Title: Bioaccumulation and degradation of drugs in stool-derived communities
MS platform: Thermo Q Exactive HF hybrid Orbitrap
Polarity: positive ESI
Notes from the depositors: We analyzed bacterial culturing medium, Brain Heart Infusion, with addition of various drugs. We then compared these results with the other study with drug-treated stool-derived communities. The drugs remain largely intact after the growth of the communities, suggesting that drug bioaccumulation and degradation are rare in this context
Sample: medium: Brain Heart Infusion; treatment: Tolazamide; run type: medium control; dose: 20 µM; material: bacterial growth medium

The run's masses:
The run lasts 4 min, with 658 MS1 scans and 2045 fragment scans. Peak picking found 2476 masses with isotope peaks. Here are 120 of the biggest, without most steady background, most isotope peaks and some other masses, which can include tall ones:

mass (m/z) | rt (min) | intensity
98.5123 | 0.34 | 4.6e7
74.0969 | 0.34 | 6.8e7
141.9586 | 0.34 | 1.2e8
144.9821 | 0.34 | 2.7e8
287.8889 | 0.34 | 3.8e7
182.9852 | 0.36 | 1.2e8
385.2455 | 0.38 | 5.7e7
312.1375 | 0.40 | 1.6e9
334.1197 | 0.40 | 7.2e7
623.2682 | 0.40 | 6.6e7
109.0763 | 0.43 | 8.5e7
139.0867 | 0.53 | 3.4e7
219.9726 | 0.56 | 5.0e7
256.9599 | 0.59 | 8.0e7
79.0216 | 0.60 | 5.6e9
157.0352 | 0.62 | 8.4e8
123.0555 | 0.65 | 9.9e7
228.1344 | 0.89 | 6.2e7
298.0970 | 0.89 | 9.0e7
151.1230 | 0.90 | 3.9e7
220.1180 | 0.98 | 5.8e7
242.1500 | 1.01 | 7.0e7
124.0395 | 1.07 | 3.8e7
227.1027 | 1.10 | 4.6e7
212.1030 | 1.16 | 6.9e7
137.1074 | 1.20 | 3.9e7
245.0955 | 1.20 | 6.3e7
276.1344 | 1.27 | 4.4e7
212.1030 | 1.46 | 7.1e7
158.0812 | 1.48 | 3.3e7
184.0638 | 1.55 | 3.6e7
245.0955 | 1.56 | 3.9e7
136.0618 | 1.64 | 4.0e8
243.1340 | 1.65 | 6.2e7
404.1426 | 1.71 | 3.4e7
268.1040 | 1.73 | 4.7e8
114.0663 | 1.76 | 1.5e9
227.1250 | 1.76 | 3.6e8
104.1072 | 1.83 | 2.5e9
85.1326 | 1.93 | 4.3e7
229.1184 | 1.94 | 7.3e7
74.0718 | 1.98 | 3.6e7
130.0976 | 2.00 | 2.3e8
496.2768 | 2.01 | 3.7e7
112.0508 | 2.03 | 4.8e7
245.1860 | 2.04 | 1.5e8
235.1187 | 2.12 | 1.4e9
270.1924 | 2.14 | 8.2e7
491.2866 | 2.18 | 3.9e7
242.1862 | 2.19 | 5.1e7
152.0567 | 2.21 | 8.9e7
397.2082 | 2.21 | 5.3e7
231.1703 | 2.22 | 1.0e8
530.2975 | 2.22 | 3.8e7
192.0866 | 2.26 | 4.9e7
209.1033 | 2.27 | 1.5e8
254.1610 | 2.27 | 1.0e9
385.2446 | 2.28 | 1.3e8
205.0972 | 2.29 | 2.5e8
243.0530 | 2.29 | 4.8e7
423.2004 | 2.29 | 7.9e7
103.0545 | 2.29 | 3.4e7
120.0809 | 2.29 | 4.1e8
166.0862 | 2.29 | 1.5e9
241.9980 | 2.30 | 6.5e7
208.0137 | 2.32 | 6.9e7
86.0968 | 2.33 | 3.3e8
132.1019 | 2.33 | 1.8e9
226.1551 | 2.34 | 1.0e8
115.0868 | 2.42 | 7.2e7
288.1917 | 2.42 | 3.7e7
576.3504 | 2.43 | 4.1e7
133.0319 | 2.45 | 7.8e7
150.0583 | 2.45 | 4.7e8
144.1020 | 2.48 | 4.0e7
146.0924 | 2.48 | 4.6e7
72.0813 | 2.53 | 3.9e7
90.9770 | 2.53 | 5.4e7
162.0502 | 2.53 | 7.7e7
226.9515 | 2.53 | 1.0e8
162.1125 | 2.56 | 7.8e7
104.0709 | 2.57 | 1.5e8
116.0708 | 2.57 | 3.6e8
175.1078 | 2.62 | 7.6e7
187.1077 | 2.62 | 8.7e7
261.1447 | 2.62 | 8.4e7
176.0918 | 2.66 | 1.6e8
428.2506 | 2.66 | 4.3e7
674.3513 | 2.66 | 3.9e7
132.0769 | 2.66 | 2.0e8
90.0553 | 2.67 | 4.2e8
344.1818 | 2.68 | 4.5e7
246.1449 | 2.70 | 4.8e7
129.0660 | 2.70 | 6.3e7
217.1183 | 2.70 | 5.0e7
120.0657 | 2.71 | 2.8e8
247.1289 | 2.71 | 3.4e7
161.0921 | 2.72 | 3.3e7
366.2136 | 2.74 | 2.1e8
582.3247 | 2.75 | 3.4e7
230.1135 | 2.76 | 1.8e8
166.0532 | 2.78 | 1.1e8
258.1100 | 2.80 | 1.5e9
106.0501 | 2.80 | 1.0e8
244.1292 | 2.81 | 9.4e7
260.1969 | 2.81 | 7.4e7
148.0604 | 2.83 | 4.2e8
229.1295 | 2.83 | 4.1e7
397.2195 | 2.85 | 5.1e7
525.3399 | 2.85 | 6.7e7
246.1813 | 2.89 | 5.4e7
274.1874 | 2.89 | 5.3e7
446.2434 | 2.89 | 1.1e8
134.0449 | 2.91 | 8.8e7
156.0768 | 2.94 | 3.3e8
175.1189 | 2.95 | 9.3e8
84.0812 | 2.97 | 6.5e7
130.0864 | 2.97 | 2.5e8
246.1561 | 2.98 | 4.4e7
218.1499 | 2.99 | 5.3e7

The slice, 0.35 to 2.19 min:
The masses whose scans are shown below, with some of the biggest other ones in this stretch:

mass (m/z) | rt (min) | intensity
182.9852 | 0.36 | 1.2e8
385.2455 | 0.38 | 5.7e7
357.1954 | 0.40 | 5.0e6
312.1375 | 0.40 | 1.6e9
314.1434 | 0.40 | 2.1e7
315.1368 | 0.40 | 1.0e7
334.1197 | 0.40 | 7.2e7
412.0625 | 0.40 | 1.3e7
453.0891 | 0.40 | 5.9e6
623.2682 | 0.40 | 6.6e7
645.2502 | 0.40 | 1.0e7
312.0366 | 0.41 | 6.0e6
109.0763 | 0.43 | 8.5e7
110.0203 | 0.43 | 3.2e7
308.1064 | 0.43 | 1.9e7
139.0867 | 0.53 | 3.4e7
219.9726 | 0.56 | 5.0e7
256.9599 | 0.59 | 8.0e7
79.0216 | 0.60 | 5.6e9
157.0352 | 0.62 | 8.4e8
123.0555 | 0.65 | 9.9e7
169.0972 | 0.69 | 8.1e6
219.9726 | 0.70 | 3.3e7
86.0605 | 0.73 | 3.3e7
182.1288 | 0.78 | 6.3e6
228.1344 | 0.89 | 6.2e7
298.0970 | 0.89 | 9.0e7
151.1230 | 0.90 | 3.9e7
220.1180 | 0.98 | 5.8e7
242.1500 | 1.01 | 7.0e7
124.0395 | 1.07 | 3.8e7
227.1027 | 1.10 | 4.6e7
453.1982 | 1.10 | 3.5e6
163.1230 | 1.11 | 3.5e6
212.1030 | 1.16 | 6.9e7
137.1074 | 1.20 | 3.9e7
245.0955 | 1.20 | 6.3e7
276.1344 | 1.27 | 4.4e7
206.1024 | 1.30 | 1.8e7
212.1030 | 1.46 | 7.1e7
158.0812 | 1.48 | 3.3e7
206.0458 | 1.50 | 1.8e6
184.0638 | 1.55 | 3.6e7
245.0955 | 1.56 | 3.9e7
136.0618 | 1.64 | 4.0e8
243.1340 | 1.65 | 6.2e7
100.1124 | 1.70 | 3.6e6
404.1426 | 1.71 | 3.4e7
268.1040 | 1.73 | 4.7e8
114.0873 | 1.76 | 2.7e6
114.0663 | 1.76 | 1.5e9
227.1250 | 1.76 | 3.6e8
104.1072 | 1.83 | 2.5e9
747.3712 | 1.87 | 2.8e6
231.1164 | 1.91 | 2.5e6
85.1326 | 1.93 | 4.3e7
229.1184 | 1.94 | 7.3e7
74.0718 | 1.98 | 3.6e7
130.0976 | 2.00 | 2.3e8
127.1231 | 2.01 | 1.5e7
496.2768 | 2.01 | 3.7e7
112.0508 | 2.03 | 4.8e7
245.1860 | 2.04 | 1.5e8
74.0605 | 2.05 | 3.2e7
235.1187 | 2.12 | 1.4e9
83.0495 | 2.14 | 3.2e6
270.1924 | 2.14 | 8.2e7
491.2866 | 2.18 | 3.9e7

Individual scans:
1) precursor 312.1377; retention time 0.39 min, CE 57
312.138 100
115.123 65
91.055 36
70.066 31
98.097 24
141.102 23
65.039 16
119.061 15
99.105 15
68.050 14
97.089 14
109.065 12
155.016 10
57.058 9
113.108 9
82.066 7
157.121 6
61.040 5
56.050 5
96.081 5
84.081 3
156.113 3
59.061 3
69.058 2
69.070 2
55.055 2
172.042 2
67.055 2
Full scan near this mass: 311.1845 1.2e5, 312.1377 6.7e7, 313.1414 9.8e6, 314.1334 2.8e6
tolazamide, C14H21N3O3S, [M+H]+, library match (level 2). SMILES Cc1ccc(S(=O)(=O)NC(=O)NN2CCCCCC2)cc1.
Peak formulas, by exact mass:
- 312.138 precursor
- 172.042 C7H10NO2S+ (loss of C7H12N2O)
- 156.113 C7H14N3O+ (loss of C7H8O2S)
- 155.016 C7H7O2S+ (loss of C7H15N3O)
- 141.102 C7H13N2O+ (loss of C7H9NO2S)
- 119.061 C7H7N2+ (loss of C7H15NO3S)
- 115.123 C6H15N2+ (loss of C8H7NO3S)
- 113.108 C6H13N2+ (loss of C8H9NO3S)
- 109.065 C7H9O+
- 98.097 C6H12N+
- 96.081 C6H10N+
- 91.055 C7H7+
- 84.081 C5H10N+
- 82.066 C5H8N+
- 70.066 C4H8N+
- 69.070 C5H9+
- 68.050 C4H6N+
- 65.039 C5H5+
- 56.050 C3H6N+
- 55.055 C4H7+

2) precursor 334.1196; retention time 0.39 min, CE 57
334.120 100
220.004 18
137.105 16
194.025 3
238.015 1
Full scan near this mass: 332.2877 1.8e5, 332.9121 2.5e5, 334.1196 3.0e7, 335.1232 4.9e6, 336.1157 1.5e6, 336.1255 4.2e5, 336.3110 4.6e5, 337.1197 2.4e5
Appears at about the same time as scan 1, and together they fit one molecule, C14H21N3O3S, as [M+H]+ there and [M+Na]+ here. C14H21N3O3S, seen as [M+Na]+; assigned to tolazamide, Cc1ccc(S(=O)(=O)NC(=O)NN2CCCCCC2)cc1. (p = 1.00).
Peak formulas, by exact mass:
- 334.120 precursor
- 220.004 C8H7NNaO3S+ (loss of C6H14N2)
- 194.025 C7H9NNaO2S+ (loss of C7H12N2O)
- 137.105 C6H14N2Na+ (loss of C8H7NO3S)
Chance of each structure for C14H21N3O3S [M+Na]+:
- tolazamide, Cc1ccc(S(=O)(=O)NC(=O)NN2CCCCCC2)cc1: 1.00
- none of these: 0.00

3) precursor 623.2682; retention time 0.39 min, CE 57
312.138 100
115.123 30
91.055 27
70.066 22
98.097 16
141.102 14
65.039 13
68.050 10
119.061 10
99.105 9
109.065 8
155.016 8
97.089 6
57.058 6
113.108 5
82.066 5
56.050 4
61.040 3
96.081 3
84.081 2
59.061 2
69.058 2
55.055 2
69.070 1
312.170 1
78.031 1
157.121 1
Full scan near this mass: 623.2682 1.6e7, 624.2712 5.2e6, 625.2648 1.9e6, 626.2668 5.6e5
Appears at about the same time as scan 1, and the two masses fit one molecule, C14H21N3O3S, as [M+H]+ there and [2M+H]+ here. C14H21N3O3S, seen as [2M+H]+; assigned to tolazamide, Cc1ccc(S(=O)(=O)NC(=O)NN2CCCCCC2)cc1. This ion alone may not settle the call. (p = 0.93).
Peak formulas, by exact mass:
- 155.016 C7H7O2S+
- 141.102 C7H13N2O+
- 119.061 C7H7N2+
- 115.123 C6H15N2+
- 113.108 C6H13N2+
- 109.065 C7H9O+
- 98.097 C6H12N+
- 91.055 C7H7+
- 82.066 C5H8N+
- 70.066 C4H8N+
- 68.050 C4H6N+
- 65.039 C5H5+
- 56.050 C3H6N+

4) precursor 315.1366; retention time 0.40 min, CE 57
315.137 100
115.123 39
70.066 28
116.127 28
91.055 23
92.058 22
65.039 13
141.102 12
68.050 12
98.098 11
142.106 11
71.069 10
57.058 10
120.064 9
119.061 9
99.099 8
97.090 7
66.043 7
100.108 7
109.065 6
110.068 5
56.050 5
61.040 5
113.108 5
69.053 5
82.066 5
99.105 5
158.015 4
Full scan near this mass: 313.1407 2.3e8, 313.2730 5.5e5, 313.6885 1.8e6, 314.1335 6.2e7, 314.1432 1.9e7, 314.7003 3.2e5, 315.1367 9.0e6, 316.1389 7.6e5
Fragments with one fitting formula: 141.102 C7H13N2O+, 119.061 C7H7N2+, 115.123 C6H15N2+, 113.108 C6H13N2+, 109.065 C7H9O+, 91.055 C7H7+, 82.066 C5H8N+, 70.066 C4H8N+, 68.050 C4H6N+, 65.039 C5H5+, 56.050 C3H6N+.

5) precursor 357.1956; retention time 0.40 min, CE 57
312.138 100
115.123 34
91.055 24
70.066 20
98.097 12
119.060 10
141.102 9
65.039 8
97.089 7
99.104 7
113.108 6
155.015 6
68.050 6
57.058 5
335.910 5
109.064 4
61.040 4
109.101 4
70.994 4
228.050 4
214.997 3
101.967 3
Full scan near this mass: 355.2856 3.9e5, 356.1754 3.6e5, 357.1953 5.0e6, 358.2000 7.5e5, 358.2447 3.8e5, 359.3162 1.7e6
Mass differences fit C2H7N to 312.138. Fragments with one fitting formula: 141.102 C7H13N2O+, 119.060 C7H7N2+, 115.123 C6H15N2+, 113.108 C6H13N2+, 98.097 C6H12N+, 91.055 C7H7+, 70.066 C4H8N+, 68.050 C4H6N+, 65.039 C5H5+. Ranked ion formulas (unconfirmed): C16H29N4O3S+ 0.31.

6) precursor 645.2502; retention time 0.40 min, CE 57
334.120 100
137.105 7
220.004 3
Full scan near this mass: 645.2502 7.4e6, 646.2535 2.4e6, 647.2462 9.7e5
Comes out with scan 1, and the two masses fit one molecule, C14H21N3O3S, as [M+H]+ there and [2M+Na]+ here. C14H21N3O3S, seen as [2M+Na]+; assigned to tolazamide, Cc1ccc(S(=O)(=O)NC(=O)NN2CCCCCC2)cc1. This ion alone may not settle the call. (p = 0.93).
Peak formulas, by exact mass:
- 137.105 C6H14N2Na+

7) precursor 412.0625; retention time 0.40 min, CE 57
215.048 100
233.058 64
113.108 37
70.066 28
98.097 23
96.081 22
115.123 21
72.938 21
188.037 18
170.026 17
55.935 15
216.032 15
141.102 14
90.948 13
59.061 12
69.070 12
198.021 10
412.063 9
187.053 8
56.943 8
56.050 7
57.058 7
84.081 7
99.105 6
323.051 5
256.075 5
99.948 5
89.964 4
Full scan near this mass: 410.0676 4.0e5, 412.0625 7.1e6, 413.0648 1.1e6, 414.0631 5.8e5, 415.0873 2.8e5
Fragments with one fitting formula: 141.102 C7H13N2O+, 115.123 C6H15N2+, 113.108 C6H13N2+, 98.097 C6H12N+, 96.081 C6H10N+, 84.081 C5H10N+, 70.066 C4H8N+, 69.070 C5H9+, 59.061 C2H7N2+.

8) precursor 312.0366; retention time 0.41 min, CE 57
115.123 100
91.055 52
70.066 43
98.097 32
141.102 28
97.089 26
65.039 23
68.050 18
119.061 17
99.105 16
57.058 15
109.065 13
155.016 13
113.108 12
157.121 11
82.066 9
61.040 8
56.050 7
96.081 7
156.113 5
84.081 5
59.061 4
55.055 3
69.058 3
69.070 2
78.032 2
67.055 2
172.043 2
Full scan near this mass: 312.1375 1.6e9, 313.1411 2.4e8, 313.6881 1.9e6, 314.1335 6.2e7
Fragments with one fitting formula: 119.061 C7H7N2+, 109.065 C7H9O+, 98.097 C6H12N+, 96.081 C6H10N+, 91.055 C7H7+, 82.066 C5H8N+, 70.066 C4H8N+, 68.050 C4H6N+, 65.039 C5H5+. The spectrum may be mixed.

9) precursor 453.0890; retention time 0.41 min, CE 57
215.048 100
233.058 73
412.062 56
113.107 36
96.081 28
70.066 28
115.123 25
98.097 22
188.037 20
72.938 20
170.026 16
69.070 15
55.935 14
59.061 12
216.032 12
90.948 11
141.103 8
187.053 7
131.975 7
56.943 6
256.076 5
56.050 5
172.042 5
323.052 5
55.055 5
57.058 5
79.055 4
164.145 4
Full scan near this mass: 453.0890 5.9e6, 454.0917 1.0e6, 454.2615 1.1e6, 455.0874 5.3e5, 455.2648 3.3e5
Fragments with one fitting formula: 141.103 C7H13N2O+, 115.123 C6H15N2+, 113.107 C6H13N2+, 98.097 C6H12N+, 96.081 C6H10N+, 70.066 C4H8N+, 69.070 C5H9+.

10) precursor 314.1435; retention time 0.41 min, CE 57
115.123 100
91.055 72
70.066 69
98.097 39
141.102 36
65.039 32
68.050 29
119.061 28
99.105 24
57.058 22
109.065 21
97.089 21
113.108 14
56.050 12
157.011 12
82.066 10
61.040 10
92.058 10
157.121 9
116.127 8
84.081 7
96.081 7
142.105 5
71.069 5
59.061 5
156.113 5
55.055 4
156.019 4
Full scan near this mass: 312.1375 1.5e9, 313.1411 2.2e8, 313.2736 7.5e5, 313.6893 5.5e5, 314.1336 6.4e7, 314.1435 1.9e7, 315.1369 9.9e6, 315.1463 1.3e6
Fragments with one fitting formula: 119.061 C7H7N2+, 113.108 C6H13N2+, 109.065 C7H9O+, 98.097 C6H12N+, 96.081 C6H10N+, 91.055 C7H7+, 84.081 C5H10N+, 82.066 C5H8N+, 70.066 C4H8N+, 68.050 C4H6N+, 65.039 C5H5+, 59.061 C2H7N2+, 56.050 C3H6N+. Ranked ion formulas (unconfirmed): C16H20N5S+ 0.45. The spectrum may be mixed.

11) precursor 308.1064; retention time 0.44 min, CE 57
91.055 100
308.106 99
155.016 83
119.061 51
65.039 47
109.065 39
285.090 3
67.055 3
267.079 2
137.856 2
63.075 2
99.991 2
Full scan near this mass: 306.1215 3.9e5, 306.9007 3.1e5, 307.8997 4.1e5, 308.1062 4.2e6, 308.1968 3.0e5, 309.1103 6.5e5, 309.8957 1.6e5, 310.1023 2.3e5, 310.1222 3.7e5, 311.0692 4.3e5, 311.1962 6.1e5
Likely formula C14H17N3O3S ([M+H]+, ion C14H18N3O3S+). (p = 0.92). Likely class: Benzene and substituted derivatives.
Peak formulas, by exact mass:
- 308.106 precursor
- 155.016 C7H7O2S+ (loss of C7H11N3O)
- 119.061 C7H7N2+ (loss of C7H11NO3S)
- 109.065 C7H9O+ (loss of C7H9N3O2S)
- 91.055 C7H7+
- 65.039 C5H5+

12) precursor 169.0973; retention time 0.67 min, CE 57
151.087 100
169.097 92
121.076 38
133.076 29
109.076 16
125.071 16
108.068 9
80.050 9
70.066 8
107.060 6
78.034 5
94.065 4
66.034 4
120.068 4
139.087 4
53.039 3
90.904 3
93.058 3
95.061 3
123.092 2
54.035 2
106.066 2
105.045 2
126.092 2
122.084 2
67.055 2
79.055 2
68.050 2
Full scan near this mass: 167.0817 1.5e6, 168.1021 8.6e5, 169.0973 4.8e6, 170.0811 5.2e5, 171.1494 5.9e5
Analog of 5-acetyl-2,6-dimethyl-2,3-dihydro-1H-pyridin-4-one (CC(=O)C1=C(C)NC(C)CC1=O); mass difference +0.9952, +N -CH. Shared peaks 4, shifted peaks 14. Likely C8H12N2O2, observed as [M+H]+. Treat the relationship as a lead only.
Peak formulas, by exact mass:
- 169.097 precursor
- 151.087 C8H11N2O+ (loss of H2O)
- 133.076 C8H9N2+ (loss of 2 H2O)
- 126.092 C7H12NO+ (loss of HNCO)
- 123.092 C7H11N2+ (loss of CH2O2)
- 121.076 C7H9N2+ (loss of CH4O2)
- 109.076 C6H9N2+ (loss of C2H4O2)
- 107.060 C6H7N2+ (loss of C2H6O2)
- 106.066 C7H8N+ (loss of CH5NO2)
- 105.045 C6H5N2+
- 95.061 C5H7N2+ (loss of C3H6O2)
- 94.065 C6H8N+ (loss of C2H5NO2)
- 80.050 C5H6N+ (loss of C3H7NO2)
- 79.055 C6H7+ (loss of C2H6N2O2)
- 78.034 C5H4N+ (loss of C3H9NO2)

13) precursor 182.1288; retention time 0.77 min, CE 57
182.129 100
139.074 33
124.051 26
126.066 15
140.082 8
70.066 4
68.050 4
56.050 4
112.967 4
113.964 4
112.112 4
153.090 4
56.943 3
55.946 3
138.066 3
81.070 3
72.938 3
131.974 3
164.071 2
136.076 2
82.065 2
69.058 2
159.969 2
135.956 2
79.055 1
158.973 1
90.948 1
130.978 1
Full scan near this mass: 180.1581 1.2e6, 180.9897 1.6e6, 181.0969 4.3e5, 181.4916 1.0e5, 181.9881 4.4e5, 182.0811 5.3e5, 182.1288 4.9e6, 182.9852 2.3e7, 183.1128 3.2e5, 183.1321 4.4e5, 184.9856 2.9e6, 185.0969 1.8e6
Likely formula C9H15N3O ([M+H]+, ion C9H16N3O+). (p = 0.87).
Peak formulas, by exact mass:
- 182.129 precursor
- 153.090 C7H11N3O+•
- 140.082 C6H10N3O+ (loss of C3H6)
- 139.074 C6H9N3O+•
- 138.066 C6H8N3O+ (loss of C3H8)
- 136.076 C8H10NO+ (loss of CH6N2)
- 126.066 C5H8N3O+ (loss of C4H8)
- 124.051 C5H6N3O+ (loss of C4H10)
- 112.112 C7H14N+ (loss of C2H2N2O)
- 82.065 C5H8N+ (loss of C4H8N2O)
- 81.070 C6H9+ (loss of C3H7N3O)
- 79.055 C6H7+ (loss of C3H9N3O)
- 70.066 C4H8N+ (loss of C5H8N2O)
- 68.050 C4H6N+ (loss of C5H10N2O)
- 56.050 C3H6N+ (loss of C6H10N2O)

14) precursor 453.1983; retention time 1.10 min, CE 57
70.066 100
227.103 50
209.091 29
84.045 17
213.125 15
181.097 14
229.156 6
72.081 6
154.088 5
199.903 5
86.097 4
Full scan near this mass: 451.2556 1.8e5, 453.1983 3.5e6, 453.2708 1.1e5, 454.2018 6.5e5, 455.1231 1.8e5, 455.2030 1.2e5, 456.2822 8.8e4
Ion formula C20H29N4O8+; adduct and structure open. (p = 0.97).
Peak formulas, by exact mass:
- 229.156 C11H21N2O3+
- 227.103 C10H15N2O4+
- 213.125 C10H17N2O3+
- 181.097 C9H13N2O2+
- 154.088 C8H12NO2+
- 84.045 C4H6NO+
- 72.081 C4H10N+
- 70.066 C4H8N+

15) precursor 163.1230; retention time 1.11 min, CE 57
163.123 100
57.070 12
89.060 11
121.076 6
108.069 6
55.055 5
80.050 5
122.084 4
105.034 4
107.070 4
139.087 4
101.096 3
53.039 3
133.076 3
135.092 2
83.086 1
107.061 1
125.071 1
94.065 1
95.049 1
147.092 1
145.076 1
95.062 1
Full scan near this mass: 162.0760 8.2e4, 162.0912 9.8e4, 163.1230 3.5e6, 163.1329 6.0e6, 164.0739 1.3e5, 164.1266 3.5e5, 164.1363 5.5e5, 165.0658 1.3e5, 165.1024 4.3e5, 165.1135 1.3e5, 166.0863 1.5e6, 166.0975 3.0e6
Ion formula C10H15N2+; adduct and structure open. (p = 0.94).
Peak formulas, by exact mass:
- 163.123 precursor
- 147.092 C9H11N2+ (loss of CH4)
- 135.092 C8H11N2+ (loss of C2H4)
- 133.076 C8H9N2+ (loss of C2H6)
- 122.084 C7H10N2+•
- 121.076 C7H9N2+ (loss of C3H6)
- 108.069 C6H8N2+•
- 107.061 C6H7N2+ (loss of C4H8)
- 94.065 C6H8N+ (loss of C4H7N)
- 83.086 C6H11+ (loss of C4H4N2)
- 80.050 C5H6N+ (loss of C5H9N)
- 57.070 C4H9+ (loss of C6H6N2)
- 55.055 C4H7+ (loss of C6H8N2)
- 53.039 C4H5+ (loss of C6H10N2)
Chance of each structure for C10H14N2 [M+H]+:
- CC(C)=Cc1nc(C)cnc1C (in silico): 0.05
- 3,5-dimethyl-2-(2-methylprop-1-enyl)pyrazine, CC(C)=Cc1ncc(C)nc1C: 0.04
- CC(C)=Cc1cnc(C)c(C)n1 (in silico): 0.03
- none of these: 0.88

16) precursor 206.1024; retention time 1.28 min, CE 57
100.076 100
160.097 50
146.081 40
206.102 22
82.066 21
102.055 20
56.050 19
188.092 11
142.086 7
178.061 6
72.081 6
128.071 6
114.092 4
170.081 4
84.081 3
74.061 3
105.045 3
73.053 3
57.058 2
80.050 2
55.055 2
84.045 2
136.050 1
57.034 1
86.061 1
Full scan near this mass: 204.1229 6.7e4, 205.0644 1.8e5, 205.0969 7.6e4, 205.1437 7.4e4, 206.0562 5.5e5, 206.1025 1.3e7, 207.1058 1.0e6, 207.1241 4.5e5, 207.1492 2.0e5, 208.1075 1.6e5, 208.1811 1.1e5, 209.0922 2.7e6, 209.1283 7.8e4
Level 3: related to the [M+H]+ ion of a known compound, CC(NC(C(=O)O)C(C)O)C(=O)O, with +CH2 (+14.0157 Da). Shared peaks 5, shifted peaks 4. Ion C8H16NO5+, neutral C8H15NO5. The formula is firmer than the structure.
Peak formulas, by exact mass:
- 206.102 precursor
- 188.092 C8H14NO4+ (loss of H2O)
- 170.081 C8H12NO3+ (loss of 2 H2O)
- 160.097 C7H14NO3+ (loss of CH2O2)
- 146.081 C6H12NO3+ (loss of C2H4O2)
- 142.086 C7H12NO2+ (loss of CH2O2 + H2O)
- 128.071 C6H10NO2+ (loss of C2H6O3)
- 114.092 C6H12NO+ (loss of C2H4O4)
- 102.055 C4H8NO2+ (loss of C4H8O3)
- 100.076 C5H10NO+ (loss of C3H6O4)
- 84.081 C5H10N+ (loss of C3H6O5)
- 82.066 C5H8N+ (loss of C3H8O5)
- 74.061 C3H8NO+ (loss of C5H8O4)
- 56.050 C3H6N+ (loss of C5H10O5)

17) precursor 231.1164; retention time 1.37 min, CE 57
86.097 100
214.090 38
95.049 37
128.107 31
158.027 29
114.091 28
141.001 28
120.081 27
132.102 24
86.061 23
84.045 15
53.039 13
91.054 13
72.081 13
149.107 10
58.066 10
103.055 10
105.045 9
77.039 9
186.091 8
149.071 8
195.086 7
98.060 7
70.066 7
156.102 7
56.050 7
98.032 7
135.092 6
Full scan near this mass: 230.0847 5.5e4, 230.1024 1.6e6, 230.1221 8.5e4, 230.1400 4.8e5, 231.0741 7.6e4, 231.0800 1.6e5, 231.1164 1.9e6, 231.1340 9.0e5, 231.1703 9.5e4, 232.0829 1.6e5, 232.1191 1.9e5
Best ion formula, uncertain: C10H19N2O2S+. (p = 0.89).
Peak formulas, by exact mass:
- 214.090 C10H16NO2S+ (loss of NH3)
- 158.027 C6H8NO2S+ (loss of C4H11N)
- 156.102 C8H14NO2+ (loss of C2H5NS)
- 149.107 C9H13N2+
- 149.071 C8H9N2O+
- 135.092 C8H11N2+
- 132.102 C6H14NO2+ (loss of C4H5NS)
- 128.107 C7H14NO+ (loss of C3H5NOS)
- 120.081 C8H10N+
- 114.091 C6H12NO+ (loss of C4H7NOS)
- 105.045 C6H5N2+
- 103.055 C8H7+
- 98.060 C5H8NO+ (loss of C5H11NOS)
- 95.049 C6H7O+ (loss of C4H12N2OS)
- 91.054 C7H7+
- 86.097 C5H12N+ (loss of C5H7NO2S)
- 86.061 C4H8NO+ (loss of C6H11NOS)
- 84.045 C4H6NO+ (loss of C6H13NOS)
- 77.039 C6H5+
- 72.081 C4H10N+ (loss of C6H9NO2S)
- 70.066 C4H8N+ (loss of C6H11NO2S)
- 58.066 C3H8N+ (loss of C7H11NO2S)
- 56.050 C3H6N+ (loss of C7H13NO2S)
- 53.039 C4H5+ (loss of C6H14N2O2S)

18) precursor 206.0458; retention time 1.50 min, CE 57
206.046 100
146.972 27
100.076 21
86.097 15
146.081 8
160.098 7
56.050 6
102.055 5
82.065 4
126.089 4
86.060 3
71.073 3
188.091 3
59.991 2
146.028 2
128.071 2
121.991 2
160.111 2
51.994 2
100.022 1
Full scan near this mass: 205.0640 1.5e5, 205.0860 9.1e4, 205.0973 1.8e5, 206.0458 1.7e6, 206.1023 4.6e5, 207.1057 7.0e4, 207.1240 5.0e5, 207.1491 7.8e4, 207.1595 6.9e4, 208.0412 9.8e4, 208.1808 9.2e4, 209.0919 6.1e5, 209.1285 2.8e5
[M+Na]+ of C5H13NO4S, probably choline sulfate, C[N+](C)(C)CCOS(=O)(=O)[O-]. (p = 0.72).
Peak formulas, by exact mass:
- 206.046 precursor
- 146.972 C2H4NaO4S+ (loss of C3H9N)
- 146.028 C5H8NO2S+
- 126.089 C5H13NNaO+ (loss of SO3)
- 121.991 C2H4NO3S+
- 102.055 C4H8NO2+
- 100.076 C5H10NO+
- 100.022 C4H6NS+
- 86.097 C5H12N+ (loss of HNaO4S)
- 86.060 C4H8NO+
- 82.065 C5H8N+
- 59.991 CH2NS+
- 56.050 C3H6N+
Chance of each structure for C5H13NO4S [M+Na]+:
- choline sulfate, C[N+](C)(C)CCOS(=O)(=O)[O-]: 0.72
- none of these: 0.28

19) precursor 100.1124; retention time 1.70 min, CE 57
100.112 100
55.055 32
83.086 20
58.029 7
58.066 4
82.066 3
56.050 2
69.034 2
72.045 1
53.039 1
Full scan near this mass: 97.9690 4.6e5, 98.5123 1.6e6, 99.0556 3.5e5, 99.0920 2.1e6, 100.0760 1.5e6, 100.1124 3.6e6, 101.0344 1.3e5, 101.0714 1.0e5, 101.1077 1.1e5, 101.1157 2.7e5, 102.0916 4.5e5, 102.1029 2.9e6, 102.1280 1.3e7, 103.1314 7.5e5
Likely formula C6H13N ([M+H]+, ion C6H14N+). (p = 0.83).
Peak formulas, by exact mass:
- 100.112 precursor
- 83.086 C6H11+ (loss of NH3)
- 58.066 C3H8N+ (loss of C3H6)
- 56.050 C3H6N+ (loss of C3H8)
- 55.055 C4H7+ (loss of C2H7N)
- 53.039 C4H5+
Chance of each structure for C6H13N [M+H]+:
- Cyclohexylamine, NC1CCCCC1: 0.12
- 2,2,3,3-tetramethylaziridine, CC1(C)NC1(C)C: 0.04
- none of these: 0.84

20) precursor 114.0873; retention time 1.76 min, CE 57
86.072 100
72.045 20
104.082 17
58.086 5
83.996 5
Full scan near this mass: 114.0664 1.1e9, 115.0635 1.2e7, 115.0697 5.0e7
Not annotated. The spectrum may be mixed.

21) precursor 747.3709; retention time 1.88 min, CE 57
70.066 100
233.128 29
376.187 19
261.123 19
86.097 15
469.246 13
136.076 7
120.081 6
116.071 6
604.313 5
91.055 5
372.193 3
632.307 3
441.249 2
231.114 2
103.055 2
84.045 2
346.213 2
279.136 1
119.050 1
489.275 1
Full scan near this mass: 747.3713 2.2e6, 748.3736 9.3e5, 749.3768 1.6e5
Likely formula C39H50N6O9 ([M+H]+, ion C39H51N6O9+). (p = 0.96).
Peak formulas, by exact mass:
- 261.123 C14H17N2O3+
- 233.128 C13H17N2O2+
- 136.076 C8H10NO+
- 120.081 C8H10N+
- 116.071 C5H10NO2+
- 91.055 C7H7+
- 86.097 C5H12N+
- 70.066 C4H8N+
Chance of each structure for C39H50N6O9 [M+H]+:
- CC(C)CC(NC(=O)C(Cc1ccccc1)NC(=O)C1CCC(=O)N1)C(=O)N1CCCC1C(=O)NC(Cc1ccc(O)cc1)C(=O)N1CCCC1C(=O)O (in silico): 0.10
- none of these: 0.90

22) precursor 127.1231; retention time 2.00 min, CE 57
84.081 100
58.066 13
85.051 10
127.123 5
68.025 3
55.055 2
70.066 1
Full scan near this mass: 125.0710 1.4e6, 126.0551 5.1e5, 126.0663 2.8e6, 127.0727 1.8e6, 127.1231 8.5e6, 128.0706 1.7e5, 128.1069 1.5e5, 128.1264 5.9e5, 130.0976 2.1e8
Likely formula C7H14N2 ([M+H]+, ion C7H15N2+). (p = 0.73).
Peak formulas, by exact mass:
- 127.123 precursor
- 84.081 C5H10N+ (loss of C2H5N)
- 58.066 C3H8N+ (loss of C4H7N)

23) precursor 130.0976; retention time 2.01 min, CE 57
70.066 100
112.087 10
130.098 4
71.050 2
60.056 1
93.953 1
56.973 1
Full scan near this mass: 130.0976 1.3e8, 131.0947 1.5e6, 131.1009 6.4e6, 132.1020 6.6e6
Likely formula C5H11N3O ([M+H]+, ion C5H12N3O+). (p = 0.88).
Peak formulas, by exact mass:
- 130.098 precursor
- 112.087 C5H10N3+ (loss of H2O)
- 70.066 C4H8N+ (loss of CH4N2O)
Chance of each structure for C5H11N3O [M+H]+:
- 4-guanidinobutanal, N=C(N)NCCCC=O: 0.30
- 2-hydroxypyrrolidine-1-carboximidamide, N=C(N)N1CCCC1O: 0.15
- none of these: 0.55

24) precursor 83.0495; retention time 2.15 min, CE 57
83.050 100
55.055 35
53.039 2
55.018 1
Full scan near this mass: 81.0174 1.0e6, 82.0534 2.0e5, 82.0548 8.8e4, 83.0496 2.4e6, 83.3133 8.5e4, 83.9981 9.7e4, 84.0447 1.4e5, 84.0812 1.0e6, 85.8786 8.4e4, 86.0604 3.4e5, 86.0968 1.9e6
Ion formula C5H7O+; adduct and structure open. (p = 1.00).
Peak formulas, by exact mass:
- 83.050 precursor
- 55.055 C4H7+ (loss of CO)
- 53.039 C4H5+ (loss of CH2O)

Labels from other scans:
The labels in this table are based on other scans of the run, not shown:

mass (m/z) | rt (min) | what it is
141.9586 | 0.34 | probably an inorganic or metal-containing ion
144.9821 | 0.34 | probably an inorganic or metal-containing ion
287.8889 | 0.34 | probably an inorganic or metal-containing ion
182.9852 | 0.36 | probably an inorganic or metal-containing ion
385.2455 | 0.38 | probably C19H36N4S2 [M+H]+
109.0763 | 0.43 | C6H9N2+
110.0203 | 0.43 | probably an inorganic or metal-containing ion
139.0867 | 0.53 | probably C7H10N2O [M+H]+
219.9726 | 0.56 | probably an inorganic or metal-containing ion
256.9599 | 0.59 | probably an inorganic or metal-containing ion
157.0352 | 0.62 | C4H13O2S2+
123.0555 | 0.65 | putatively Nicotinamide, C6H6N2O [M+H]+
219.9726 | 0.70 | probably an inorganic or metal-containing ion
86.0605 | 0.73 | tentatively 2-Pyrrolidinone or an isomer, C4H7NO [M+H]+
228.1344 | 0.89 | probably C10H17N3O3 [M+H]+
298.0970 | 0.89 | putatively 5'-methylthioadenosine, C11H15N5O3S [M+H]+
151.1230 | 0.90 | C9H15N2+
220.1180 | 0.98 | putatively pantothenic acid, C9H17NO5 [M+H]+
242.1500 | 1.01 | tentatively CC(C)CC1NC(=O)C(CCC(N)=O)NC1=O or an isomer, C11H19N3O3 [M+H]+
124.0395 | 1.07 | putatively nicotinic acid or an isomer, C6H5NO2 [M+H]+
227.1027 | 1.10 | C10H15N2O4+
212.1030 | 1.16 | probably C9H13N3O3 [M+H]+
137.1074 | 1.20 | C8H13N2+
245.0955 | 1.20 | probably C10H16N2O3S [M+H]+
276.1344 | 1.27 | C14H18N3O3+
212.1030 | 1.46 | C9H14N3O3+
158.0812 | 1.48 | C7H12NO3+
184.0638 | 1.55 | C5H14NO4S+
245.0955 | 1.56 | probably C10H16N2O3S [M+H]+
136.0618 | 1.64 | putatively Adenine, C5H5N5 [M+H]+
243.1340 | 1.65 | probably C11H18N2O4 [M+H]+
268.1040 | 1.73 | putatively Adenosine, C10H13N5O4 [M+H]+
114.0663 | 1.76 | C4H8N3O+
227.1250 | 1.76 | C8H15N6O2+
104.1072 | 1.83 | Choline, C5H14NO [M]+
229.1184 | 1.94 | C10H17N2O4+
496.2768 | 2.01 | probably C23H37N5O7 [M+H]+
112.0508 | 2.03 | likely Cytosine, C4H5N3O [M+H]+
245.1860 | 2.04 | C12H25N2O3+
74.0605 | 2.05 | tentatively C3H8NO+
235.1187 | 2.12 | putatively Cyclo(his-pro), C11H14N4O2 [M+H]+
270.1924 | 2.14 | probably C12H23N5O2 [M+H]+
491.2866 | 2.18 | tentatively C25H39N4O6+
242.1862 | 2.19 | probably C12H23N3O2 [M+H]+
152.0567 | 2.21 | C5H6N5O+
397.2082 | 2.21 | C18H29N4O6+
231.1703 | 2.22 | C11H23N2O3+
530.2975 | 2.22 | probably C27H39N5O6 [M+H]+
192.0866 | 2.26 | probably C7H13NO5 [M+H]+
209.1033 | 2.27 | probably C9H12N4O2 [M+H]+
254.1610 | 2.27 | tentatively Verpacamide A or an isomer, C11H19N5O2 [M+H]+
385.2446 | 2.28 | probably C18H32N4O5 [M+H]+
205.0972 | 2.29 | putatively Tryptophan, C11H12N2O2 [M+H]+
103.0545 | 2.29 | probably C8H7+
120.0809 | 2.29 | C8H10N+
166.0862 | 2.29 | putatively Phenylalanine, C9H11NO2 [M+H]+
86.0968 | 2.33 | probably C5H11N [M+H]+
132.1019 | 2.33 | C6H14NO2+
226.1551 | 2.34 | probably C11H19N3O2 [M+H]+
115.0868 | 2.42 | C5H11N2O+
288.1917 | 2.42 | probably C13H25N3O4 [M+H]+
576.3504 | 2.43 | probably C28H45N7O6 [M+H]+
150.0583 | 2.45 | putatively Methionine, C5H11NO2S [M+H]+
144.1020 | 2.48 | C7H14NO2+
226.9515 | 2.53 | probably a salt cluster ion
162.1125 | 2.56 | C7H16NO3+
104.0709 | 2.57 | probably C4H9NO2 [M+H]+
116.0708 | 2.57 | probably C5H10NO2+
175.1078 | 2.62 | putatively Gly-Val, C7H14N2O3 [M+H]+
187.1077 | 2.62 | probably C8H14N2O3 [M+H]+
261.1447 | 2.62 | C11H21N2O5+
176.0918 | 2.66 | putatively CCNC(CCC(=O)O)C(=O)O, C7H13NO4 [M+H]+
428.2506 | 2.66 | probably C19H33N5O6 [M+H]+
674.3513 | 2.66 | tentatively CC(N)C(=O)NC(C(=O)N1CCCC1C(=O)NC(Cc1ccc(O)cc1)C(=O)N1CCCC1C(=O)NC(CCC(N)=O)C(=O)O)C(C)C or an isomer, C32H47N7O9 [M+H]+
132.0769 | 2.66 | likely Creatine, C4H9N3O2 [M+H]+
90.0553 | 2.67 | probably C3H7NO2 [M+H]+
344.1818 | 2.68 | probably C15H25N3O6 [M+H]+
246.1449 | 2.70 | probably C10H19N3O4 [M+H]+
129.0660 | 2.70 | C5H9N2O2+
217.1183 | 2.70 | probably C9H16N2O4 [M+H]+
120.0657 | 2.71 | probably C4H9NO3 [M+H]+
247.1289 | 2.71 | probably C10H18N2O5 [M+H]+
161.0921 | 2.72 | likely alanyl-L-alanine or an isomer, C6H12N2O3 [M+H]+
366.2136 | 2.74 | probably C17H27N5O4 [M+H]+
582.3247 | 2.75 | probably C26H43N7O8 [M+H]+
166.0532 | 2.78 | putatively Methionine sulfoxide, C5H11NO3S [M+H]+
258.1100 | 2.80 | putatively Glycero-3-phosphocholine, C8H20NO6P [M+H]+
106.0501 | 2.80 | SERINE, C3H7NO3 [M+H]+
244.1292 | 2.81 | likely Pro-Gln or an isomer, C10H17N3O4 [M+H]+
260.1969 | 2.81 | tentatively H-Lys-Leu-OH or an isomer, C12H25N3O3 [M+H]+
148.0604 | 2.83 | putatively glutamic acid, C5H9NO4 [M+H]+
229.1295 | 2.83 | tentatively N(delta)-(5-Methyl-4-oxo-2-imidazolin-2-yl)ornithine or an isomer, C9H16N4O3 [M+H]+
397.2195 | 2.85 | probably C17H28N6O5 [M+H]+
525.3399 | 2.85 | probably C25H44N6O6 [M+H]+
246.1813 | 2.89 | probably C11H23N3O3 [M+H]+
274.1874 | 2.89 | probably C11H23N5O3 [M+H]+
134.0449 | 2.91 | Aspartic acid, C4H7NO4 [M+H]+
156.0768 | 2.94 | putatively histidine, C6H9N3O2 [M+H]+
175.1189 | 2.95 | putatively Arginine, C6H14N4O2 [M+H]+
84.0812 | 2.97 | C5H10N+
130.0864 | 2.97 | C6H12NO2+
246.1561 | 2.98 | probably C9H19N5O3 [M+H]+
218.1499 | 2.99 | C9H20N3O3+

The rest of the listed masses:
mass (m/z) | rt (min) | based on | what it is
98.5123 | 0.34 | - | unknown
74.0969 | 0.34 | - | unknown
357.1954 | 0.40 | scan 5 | unknown
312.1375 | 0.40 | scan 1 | putatively tolazamide, C14H21N3O3S [M+H]+
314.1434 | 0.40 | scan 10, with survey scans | probably an isotope peak of 312.1375
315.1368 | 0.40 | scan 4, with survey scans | probably an isotope peak of 312.1375
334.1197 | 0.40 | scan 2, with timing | probably [M+Na]+ of the molecule that gives 312.1375 (putatively tolazamide)
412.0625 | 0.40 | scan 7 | unknown
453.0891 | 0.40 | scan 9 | unknown
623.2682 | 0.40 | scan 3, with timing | probably [2M+H]+ of the molecule that gives 312.1375 (putatively tolazamide)
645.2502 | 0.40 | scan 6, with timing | probably [2M+Na]+ of the molecule that gives 312.1375 (putatively tolazamide)
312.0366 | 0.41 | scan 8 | unknown
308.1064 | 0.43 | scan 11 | probably C14H17N3O3S [M+H]+
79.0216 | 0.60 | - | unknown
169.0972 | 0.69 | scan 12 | probably C8H12N2O2 [M+H]+
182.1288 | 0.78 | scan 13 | probably C9H15N3O [M+H]+
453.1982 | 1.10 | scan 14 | C20H29N4O8+
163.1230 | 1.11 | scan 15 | C10H15N2+
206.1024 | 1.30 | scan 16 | probably C8H15NO5 [M+H]+
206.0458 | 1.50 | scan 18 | likely choline sulfate, C5H13NO4S [M+Na]+
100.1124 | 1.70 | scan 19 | probably C6H13N [M+H]+
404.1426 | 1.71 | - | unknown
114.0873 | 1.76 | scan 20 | unknown
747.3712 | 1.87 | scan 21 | probably C39H50N6O9 [M+H]+
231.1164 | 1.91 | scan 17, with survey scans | probably an isotope peak of 229.1184, and not the ion that its scan alone suggests
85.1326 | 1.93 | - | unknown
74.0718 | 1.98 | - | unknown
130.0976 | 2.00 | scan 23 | probably C5H11N3O [M+H]+
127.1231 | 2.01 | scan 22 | probably C7H14N2 [M+H]+
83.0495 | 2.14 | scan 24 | C5H7O+
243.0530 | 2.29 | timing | probably [M+K]+ of the molecule that gives 205.0972 (putatively Tryptophan)
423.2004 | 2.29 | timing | probably [M+K]+ of the molecule that gives 385.2446 (C18H32N4O5)
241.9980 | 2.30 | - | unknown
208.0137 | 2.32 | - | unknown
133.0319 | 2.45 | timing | probably [M+H-NH3]+ of the molecule that gives 150.0583 (putatively Methionine)
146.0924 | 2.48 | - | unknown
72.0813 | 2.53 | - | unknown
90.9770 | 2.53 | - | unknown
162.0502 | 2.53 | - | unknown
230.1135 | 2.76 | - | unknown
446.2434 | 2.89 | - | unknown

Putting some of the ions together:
- At 0.40 min, 4 masses probably come from one molecule, putatively tolazamide (C14H21N3O3S): 312.1375 [M+H]+, 334.1197 [M+Na]+, 623.2682 [2M+H]+ and 645.2502 [2M+Na]+.
- At 2.28 min, 2 masses probably come from one molecule, C18H32N4O5: 385.2446 [M+H]+ and 423.2004 [M+K]+.
- At 2.29 min, 2 masses probably come from one molecule, putatively Tryptophan (C11H12N2O2): 205.0972 [M+H]+ and 243.0530 [M+K]+.
- At 2.45 min, 2 masses probably come from one molecule, putatively Methionine (C5H11NO2S): 150.0583 [M+H]+ and 133.0319 [M+H-NH3]+.